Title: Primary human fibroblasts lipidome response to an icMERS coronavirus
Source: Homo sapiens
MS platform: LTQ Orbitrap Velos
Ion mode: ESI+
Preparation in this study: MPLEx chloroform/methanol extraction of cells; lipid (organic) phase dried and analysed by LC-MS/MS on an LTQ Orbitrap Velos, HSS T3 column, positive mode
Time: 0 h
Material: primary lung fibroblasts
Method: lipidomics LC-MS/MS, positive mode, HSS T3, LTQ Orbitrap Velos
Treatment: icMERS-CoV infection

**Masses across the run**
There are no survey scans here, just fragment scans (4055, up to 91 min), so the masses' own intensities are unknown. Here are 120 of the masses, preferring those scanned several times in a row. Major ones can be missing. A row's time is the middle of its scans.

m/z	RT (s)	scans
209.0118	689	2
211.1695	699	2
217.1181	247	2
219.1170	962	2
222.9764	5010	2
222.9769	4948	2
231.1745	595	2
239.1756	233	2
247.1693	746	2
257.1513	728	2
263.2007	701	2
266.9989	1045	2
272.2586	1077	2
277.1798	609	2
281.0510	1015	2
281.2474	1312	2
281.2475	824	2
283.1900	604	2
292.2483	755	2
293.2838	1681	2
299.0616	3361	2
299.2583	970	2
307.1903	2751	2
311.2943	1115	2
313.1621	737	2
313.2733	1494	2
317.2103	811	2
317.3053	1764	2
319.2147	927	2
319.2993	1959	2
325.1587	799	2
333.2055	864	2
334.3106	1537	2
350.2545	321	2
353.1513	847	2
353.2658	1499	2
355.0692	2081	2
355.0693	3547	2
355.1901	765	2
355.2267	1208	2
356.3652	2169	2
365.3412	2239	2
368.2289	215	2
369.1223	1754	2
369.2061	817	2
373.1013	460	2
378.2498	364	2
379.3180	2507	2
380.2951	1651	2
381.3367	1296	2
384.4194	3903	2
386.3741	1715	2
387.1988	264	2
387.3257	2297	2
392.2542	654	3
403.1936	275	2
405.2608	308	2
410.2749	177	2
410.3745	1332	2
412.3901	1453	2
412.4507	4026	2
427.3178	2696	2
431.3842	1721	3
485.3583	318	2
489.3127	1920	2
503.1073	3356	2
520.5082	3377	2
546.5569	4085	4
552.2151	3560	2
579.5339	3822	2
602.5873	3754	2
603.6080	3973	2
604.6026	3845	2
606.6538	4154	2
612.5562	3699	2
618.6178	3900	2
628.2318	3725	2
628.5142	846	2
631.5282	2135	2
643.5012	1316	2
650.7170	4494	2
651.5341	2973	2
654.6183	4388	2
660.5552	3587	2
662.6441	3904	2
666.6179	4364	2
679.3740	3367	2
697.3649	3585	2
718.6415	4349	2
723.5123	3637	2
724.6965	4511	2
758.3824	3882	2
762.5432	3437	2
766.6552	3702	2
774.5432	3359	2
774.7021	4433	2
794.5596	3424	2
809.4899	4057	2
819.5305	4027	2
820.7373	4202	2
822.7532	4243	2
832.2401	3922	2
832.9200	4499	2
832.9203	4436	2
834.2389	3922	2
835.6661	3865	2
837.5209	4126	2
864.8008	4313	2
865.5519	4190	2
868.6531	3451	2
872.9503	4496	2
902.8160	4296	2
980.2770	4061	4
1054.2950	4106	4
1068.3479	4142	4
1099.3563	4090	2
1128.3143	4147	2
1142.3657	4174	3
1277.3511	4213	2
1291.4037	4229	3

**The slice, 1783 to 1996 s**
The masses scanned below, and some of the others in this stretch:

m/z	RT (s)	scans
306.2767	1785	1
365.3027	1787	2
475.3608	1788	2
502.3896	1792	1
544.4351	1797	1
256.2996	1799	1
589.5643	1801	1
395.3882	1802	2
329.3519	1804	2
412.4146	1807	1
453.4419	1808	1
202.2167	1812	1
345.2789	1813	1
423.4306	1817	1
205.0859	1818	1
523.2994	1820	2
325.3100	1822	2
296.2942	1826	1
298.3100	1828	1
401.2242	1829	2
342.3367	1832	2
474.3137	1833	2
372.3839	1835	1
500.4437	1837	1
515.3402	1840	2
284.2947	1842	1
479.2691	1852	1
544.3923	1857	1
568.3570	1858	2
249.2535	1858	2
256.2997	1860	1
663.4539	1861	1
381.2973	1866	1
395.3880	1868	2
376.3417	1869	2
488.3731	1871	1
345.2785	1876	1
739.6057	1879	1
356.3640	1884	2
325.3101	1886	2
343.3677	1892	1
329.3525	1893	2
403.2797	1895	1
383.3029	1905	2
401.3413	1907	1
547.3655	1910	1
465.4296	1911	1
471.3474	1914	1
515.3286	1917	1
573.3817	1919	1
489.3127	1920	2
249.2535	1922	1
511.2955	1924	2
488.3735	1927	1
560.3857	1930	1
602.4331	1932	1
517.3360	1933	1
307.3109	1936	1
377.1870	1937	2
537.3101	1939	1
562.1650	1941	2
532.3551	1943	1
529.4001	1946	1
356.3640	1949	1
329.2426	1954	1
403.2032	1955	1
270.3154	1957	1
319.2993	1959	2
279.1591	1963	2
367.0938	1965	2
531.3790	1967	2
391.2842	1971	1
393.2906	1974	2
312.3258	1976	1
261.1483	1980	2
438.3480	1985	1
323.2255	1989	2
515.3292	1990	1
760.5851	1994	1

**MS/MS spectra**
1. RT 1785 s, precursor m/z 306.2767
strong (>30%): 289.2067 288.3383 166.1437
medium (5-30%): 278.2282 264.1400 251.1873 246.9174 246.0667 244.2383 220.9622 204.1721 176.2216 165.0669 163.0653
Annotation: Ion formula probably C18H37NNaO+. Another ion of the same compound would help confirm this. Some main peaks are unassigned, so the spectrum may be mixed.

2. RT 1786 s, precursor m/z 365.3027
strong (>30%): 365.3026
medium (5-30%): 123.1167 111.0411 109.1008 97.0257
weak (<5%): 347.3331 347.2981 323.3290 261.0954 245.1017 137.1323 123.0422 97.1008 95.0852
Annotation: Fragments with one fitting formula: 137.1323 C10H17+, 123.1167 C9H15+, 109.1008 C8H13+, 97.1008 C7H13+, 95.0852 C7H11+.

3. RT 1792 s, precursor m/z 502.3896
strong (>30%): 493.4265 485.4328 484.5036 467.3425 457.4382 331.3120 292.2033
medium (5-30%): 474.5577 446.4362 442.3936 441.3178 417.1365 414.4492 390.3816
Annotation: Ion formula probably C31H52NO4+. A better scan would help confirm this. Some main peaks are unassigned, so the spectrum may be mixed.

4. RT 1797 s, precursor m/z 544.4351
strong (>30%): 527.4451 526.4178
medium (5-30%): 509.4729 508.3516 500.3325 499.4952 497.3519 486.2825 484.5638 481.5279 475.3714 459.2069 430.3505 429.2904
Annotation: Ion formula probably C34H58NO4+. Some main peaks are unassigned, so the spectrum may be mixed.

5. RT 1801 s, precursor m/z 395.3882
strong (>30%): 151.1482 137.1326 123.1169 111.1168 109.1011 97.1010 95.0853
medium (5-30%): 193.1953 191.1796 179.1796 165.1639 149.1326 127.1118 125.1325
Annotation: C26H51O2+; most likely C26H50O2 as [M+H]+. No structure assigned.
Assigned peaks:
- 193.1953 C14H25+
- 191.1796 C14H23+
- 179.1796 C13H23+
- 165.1639 C12H21+
- 151.1482 C11H19+
- 149.1326 C11H17+
- 137.1326 C10H17+
- 127.1118 C8H15O+
- 125.1325 C9H17+
- 123.1169 C9H15+
- 111.1168 C8H15+
- 109.1011 C8H13+
- 97.1010 C7H13+
- 95.0853 C7H11+

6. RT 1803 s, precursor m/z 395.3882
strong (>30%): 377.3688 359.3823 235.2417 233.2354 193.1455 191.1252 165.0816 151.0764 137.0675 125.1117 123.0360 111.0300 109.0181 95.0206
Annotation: Ion formula C26H51O2+; adduct and structure open. A better scan would help confirm this. Some main peaks are unassigned, so the spectrum may be mixed.

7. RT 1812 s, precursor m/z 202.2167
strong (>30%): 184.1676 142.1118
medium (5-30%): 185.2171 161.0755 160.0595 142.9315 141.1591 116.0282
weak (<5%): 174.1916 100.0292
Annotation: Ion formula probably C12H28NO+. A better scan would help confirm this. Some main peaks are unassigned, so the spectrum may be mixed.

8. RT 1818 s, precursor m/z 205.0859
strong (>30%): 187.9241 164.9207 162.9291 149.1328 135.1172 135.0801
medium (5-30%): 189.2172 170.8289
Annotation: Ion formula probably C12H13O3+. This spectrum alone may not be enough to confirm it.

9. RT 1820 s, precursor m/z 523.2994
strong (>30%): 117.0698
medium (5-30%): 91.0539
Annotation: Tentative formulas, best first: C39H39O+ 0.68. Top candidate: [M+H]+ of C39H38O. If C39H39O+: assigned ions: 117.0698 C9H9+, 91.0539 C7H7+.

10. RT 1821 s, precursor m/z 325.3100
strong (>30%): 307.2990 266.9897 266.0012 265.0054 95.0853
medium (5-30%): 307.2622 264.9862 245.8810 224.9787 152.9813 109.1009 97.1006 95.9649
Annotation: Ion formula probably C21H41O2+.

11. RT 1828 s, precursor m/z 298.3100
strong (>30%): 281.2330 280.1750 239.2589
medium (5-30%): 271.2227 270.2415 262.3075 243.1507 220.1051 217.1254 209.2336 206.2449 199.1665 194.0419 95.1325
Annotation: Ion formula probably C19H40NO+.

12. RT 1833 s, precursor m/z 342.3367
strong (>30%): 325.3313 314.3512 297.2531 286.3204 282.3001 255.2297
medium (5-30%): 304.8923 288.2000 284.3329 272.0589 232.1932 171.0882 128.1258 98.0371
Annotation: Ion formula probably C21H44NO2+.

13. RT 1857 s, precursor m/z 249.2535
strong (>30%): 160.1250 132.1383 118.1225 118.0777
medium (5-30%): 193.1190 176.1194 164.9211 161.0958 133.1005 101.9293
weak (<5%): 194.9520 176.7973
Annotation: Fragments with one fitting formula: 132.1383 C7H18NO+, 118.1225 C6H16NO+.

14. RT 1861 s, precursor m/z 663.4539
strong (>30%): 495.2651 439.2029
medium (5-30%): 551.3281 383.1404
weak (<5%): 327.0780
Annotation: [M+H]+ of C42H63O4P; probably Tris(2,4-di-tert-butylphenyl)phosphate, CC(C)(C)c1ccc(OP(=O)(Oc2ccc(C(C)(C)C)cc2C(C)(C)C)Oc2ccc(C(C)(C)C)cc2C(C)(C)C)c(C(C)(C)C)c1 or a near isomer. Likely class: Organic phosphoric acids and derivatives.
Possible structures for C42H63O4P [M+H]+ (probability):
- Tris(2,4-di-tert-butylphenyl)phosphate, CC(C)(C)c1ccc(OP(=O)(Oc2ccc(C(C)(C)C)cc2C(C)(C)C)Oc2ccc(C(C)(C)C)cc2C(C)(C)C)c(C(C)(C)C)c1: 43%
- tris(3,5-ditert-butylphenyl) phosphate, CC(C)(C)c1cc(OP(=O)(Oc2cc(C(C)(C)C)cc(C(C)(C)C)c2)Oc2cc(C(C)(C)C)cc(C(C)(C)C)c2)cc(C(C)(C)C)c1: 3%
- not listed: 54%
Assigned peaks:
- 551.3281 C34H48O4P+
- 495.2651 C30H40O4P+
- 439.2029 C26H32O4P+
- 383.1404 C22H24O4P+

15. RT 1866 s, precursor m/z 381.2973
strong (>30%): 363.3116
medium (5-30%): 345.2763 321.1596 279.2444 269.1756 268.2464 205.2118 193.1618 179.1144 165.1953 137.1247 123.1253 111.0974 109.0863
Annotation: Ion formula probably C21H42NaO4+. Another ion of the same compound would help confirm this.

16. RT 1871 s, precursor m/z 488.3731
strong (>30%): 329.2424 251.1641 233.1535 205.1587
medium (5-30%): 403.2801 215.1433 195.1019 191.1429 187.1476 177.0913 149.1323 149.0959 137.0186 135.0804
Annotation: C30H50NO4+; most likely C30H46O4 as [M+NH4]+. No structure assigned.
Assigned peaks:
- 251.1641 C15H23O3+
- 233.1535 C15H21O2+
- 215.1433 C15H19O+
- 205.1587 C14H21O+
- 195.1019 C11H15O3+
- 191.1429 C13H19O+
- 187.1476 C14H19+
- 177.0913 C11H13O2+
- 149.1323 C11H17+
- 149.0959 C10H13O+
- 135.0804 C9H11O+

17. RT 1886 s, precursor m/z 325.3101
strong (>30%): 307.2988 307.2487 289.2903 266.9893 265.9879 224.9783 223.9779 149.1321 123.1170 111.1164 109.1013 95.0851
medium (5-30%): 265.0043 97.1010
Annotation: Ion formula probably C21H41O2+.

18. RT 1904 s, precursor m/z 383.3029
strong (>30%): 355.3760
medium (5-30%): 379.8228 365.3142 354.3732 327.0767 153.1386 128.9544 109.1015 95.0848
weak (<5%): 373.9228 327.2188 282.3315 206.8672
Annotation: Fragments with one fitting formula: 153.1386 C9H17N2+, 109.1015 C8H13+.

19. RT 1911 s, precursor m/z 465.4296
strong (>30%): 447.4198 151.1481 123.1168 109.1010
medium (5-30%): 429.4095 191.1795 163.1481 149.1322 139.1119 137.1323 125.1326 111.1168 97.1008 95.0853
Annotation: Ion formula C30H57O3+; adduct and structure open.
Assigned peaks:
- 447.4198 C30H55O2+ (H2O lost)
- 429.4095 C30H53O+ (2 H2O lost)
- 191.1795 C14H23+
- 163.1481 C12H19+
- 151.1481 C11H19+
- 149.1322 C11H17+
- 139.1119 C9H15O+
- 137.1323 C10H17+
- 125.1326 C9H17+
- 123.1168 C9H15+
- 111.1168 C8H15+
- 109.1010 C8H13+
- 97.1008 C7H13+
- 95.0853 C7H11+

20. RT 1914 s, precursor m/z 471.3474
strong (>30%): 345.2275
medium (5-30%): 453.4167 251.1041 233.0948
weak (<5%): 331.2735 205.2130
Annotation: Ion formula probably C30H47O4+. A better scan would help confirm this. Some main peaks are unassigned, so the spectrum may be mixed.

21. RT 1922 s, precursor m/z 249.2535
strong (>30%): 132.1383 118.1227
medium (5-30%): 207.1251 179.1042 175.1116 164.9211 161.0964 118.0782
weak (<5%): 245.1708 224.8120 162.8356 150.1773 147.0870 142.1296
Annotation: Fragments with one fitting formula: 132.1383 C7H18NO+, 118.1227 C6H16NO+.

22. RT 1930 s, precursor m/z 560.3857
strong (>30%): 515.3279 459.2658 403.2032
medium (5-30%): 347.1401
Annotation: Tentative formulas, best first: C33H55NO4P+ 0.64. Top candidate: [M+H]+ of C33H54NO4P. If C33H55NO4P+: assigned product ions: 515.3279 C31H48O4P+, 459.2658 C27H40O4P+, 403.2032 C23H32O4P+, 347.1401 C19H24O4P+. Losses from the precursor: C2H7N to 515.3279.

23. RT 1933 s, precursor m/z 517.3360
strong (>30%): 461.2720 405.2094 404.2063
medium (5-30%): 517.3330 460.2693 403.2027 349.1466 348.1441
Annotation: Ion formula probably C31H48O4P+. What was isolated is the M+2 isotope of that ion.

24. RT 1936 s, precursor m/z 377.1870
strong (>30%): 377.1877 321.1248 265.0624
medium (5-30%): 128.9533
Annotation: Ion formula probably C21H30O4P+. Likely class: Organic phosphoric acids and derivatives.
Possible structures for C21H29O4P [M+H]+ (probability):
- bis(4-tert-butylphenyl) methyl phosphate, COP(=O)(Oc1ccc(C(C)(C)C)cc1)Oc1ccc(C(C)(C)C)cc1: 21%
- bis(2-tert-butylphenyl) methyl phosphate, COP(=O)(Oc1ccccc1C(C)(C)C)Oc1ccccc1C(C)(C)C: 4%
- not listed: 75%
Assigned peaks:
- 377.1877 C21H30O4P+ precursor
- 321.1248 C17H22O4P+ (C4H8 lost)
- 265.0624 C13H14O4P+

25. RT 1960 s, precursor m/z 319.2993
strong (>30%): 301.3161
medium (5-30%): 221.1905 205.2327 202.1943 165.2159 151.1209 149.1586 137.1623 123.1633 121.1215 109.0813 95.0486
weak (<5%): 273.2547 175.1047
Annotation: Ion formula C22H39O+; adduct and structure open. A better scan would help confirm this. Some main peaks are unassigned, so the spectrum may be mixed.

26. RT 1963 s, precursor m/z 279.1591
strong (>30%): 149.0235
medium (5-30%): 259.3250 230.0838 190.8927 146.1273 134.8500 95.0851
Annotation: [M+H]+ of C16H22O4; a weak lead is Dibutyl phthalate, CCCCOC(=O)c1ccccc1C(=O)OCCCC or something close to it. Likely class: Benzene and substituted derivatives.
Assigned peaks:
- 149.0235 C8H5O3+
- 95.0851 C7H11+

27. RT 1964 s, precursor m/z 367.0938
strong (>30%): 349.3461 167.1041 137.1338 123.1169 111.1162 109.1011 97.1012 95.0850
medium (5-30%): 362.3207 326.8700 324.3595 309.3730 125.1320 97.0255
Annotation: Fragments with one fitting formula: 125.1320 C9H17+, 123.1169 C9H15+, 111.1162 C8H15+, 109.1011 C8H13+, 97.1012 C7H13+, 95.0850 C7H11+.

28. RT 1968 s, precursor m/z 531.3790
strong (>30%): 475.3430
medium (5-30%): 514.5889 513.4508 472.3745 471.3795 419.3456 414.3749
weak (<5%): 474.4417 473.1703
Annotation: Tentative formulas, best first: C31H51N2O5+ 0.08.

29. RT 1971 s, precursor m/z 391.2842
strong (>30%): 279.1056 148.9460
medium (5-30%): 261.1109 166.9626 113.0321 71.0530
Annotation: Ion formula probably C24H39O4+. Some main peaks are unassigned, so the spectrum may be mixed.

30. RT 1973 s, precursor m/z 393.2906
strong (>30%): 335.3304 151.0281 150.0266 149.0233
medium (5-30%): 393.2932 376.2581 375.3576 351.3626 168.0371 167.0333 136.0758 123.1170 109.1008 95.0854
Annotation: Fragments with one fitting formula: 136.0758 C8H10NO+, 123.1170 C9H15+, 109.1008 C8H13+, 95.0854 C7H11+.

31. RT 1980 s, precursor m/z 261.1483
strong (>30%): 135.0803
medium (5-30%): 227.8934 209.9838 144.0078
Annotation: Ion formula probably C16H21O3+.
Possible structures for C16H20O3 [M+H]+ (probability):
- COc1ccc(CC2(C)C(=O)CCCC2=O)cc1C: 14%
- not listed: 86%
Assigned peaks:
- 135.0803 C9H11O+

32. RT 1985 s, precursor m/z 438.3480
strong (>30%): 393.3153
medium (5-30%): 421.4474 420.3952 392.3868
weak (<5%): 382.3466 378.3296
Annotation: Tentative formulas, best first: C28H44N3O+ 0.09.

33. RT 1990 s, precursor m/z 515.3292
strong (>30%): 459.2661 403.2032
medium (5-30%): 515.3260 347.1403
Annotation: C31H48O4P+; most likely C31H47O4P as [M+H]+. No structure assigned.
Assigned peaks:
- 515.3260 C31H48O4P+ precursor
- 459.2661 C27H40O4P+ (C4H8 lost)
- 403.2032 C23H32O4P+
- 347.1403 C19H24O4P+

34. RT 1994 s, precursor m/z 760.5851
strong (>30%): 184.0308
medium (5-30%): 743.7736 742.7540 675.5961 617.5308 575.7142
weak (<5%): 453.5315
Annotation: Ion formula C42H83NO8P+; adduct and structure open. Likely class: Glycerophospholipids.

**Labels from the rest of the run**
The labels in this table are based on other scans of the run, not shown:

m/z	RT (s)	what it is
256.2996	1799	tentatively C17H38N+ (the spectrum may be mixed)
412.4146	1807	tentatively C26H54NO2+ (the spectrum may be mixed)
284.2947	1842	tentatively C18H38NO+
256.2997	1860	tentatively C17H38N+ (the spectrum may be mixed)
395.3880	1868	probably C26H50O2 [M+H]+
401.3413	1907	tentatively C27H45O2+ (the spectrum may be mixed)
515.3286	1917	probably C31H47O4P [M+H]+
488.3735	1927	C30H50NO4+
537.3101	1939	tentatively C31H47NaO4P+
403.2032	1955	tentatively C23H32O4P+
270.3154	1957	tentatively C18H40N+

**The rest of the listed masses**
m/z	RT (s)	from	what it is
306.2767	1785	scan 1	tentatively C18H37NNaO+ (the spectrum may be mixed)
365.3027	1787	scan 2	unassigned
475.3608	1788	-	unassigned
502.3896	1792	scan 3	tentatively C31H52NO4+ (the spectrum may be mixed)
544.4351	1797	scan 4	tentatively C34H58NO4+ (the spectrum may be mixed)
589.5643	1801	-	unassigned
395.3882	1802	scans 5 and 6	probably C26H50O2 [M+H]+
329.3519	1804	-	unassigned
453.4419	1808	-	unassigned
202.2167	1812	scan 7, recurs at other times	tentatively C12H28NO+ (the spectrum may be mixed) (perhaps background, or a peak's tail)
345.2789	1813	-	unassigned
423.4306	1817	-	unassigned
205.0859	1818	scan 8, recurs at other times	tentatively C12H13O3+ (perhaps background, or a peak's tail)
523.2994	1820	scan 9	unassigned
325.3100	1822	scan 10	tentatively C21H41O2+
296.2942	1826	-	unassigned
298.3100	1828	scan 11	tentatively C19H40NO+
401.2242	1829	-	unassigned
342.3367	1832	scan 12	tentatively C21H44NO2+
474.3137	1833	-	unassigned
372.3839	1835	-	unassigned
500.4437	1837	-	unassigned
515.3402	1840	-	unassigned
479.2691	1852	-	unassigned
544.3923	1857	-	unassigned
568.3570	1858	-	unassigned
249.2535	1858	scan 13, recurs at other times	unassigned (perhaps background, or a peak's tail)
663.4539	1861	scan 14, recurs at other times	likely Tris(2,4-di-tert-butylphenyl)phosphate or an isomer, C42H63O4P [M+H]+, usually a lab contaminant (perhaps background, or a peak's tail)
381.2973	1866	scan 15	tentatively C21H42NaO4+
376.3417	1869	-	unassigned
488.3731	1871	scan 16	probably C30H46O4 [M+NH4]+
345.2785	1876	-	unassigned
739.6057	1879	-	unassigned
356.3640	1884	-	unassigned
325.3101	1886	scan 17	tentatively C21H41O2+
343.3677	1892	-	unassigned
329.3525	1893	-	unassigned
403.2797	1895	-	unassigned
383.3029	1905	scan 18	unassigned
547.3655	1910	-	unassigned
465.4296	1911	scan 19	C30H57O3+
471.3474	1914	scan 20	tentatively C30H47O4+ (the spectrum may be mixed)
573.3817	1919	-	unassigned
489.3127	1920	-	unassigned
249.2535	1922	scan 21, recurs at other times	unassigned (perhaps background, or a peak's tail)
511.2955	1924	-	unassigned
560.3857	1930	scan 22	unassigned
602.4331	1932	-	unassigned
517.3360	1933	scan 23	perhaps an isotope peak of C31H48O4P+
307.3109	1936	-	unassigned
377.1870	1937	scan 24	tentatively C21H30O4P+
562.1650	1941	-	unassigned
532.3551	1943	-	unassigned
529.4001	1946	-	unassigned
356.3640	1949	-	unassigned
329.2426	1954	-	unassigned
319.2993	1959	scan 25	probably C22H39O+ (the spectrum may be mixed)
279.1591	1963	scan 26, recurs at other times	tentatively Dibutyl phthalate or an isomer, C16H22O4 [M+H]+, usually a lab contaminant (perhaps background, or a peak's tail)
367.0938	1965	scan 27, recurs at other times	unassigned (perhaps background, or a peak's tail)
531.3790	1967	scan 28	unassigned
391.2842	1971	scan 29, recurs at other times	tentatively C24H39O4+ (the spectrum may be mixed) (perhaps background, or a peak's tail)
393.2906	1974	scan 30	unassigned
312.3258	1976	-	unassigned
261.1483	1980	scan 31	tentatively C16H21O3+
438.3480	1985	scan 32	unassigned
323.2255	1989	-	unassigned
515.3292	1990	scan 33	probably C31H47O4P [M+H]+
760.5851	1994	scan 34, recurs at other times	C42H83NO8P+ (perhaps background, or a peak's tail)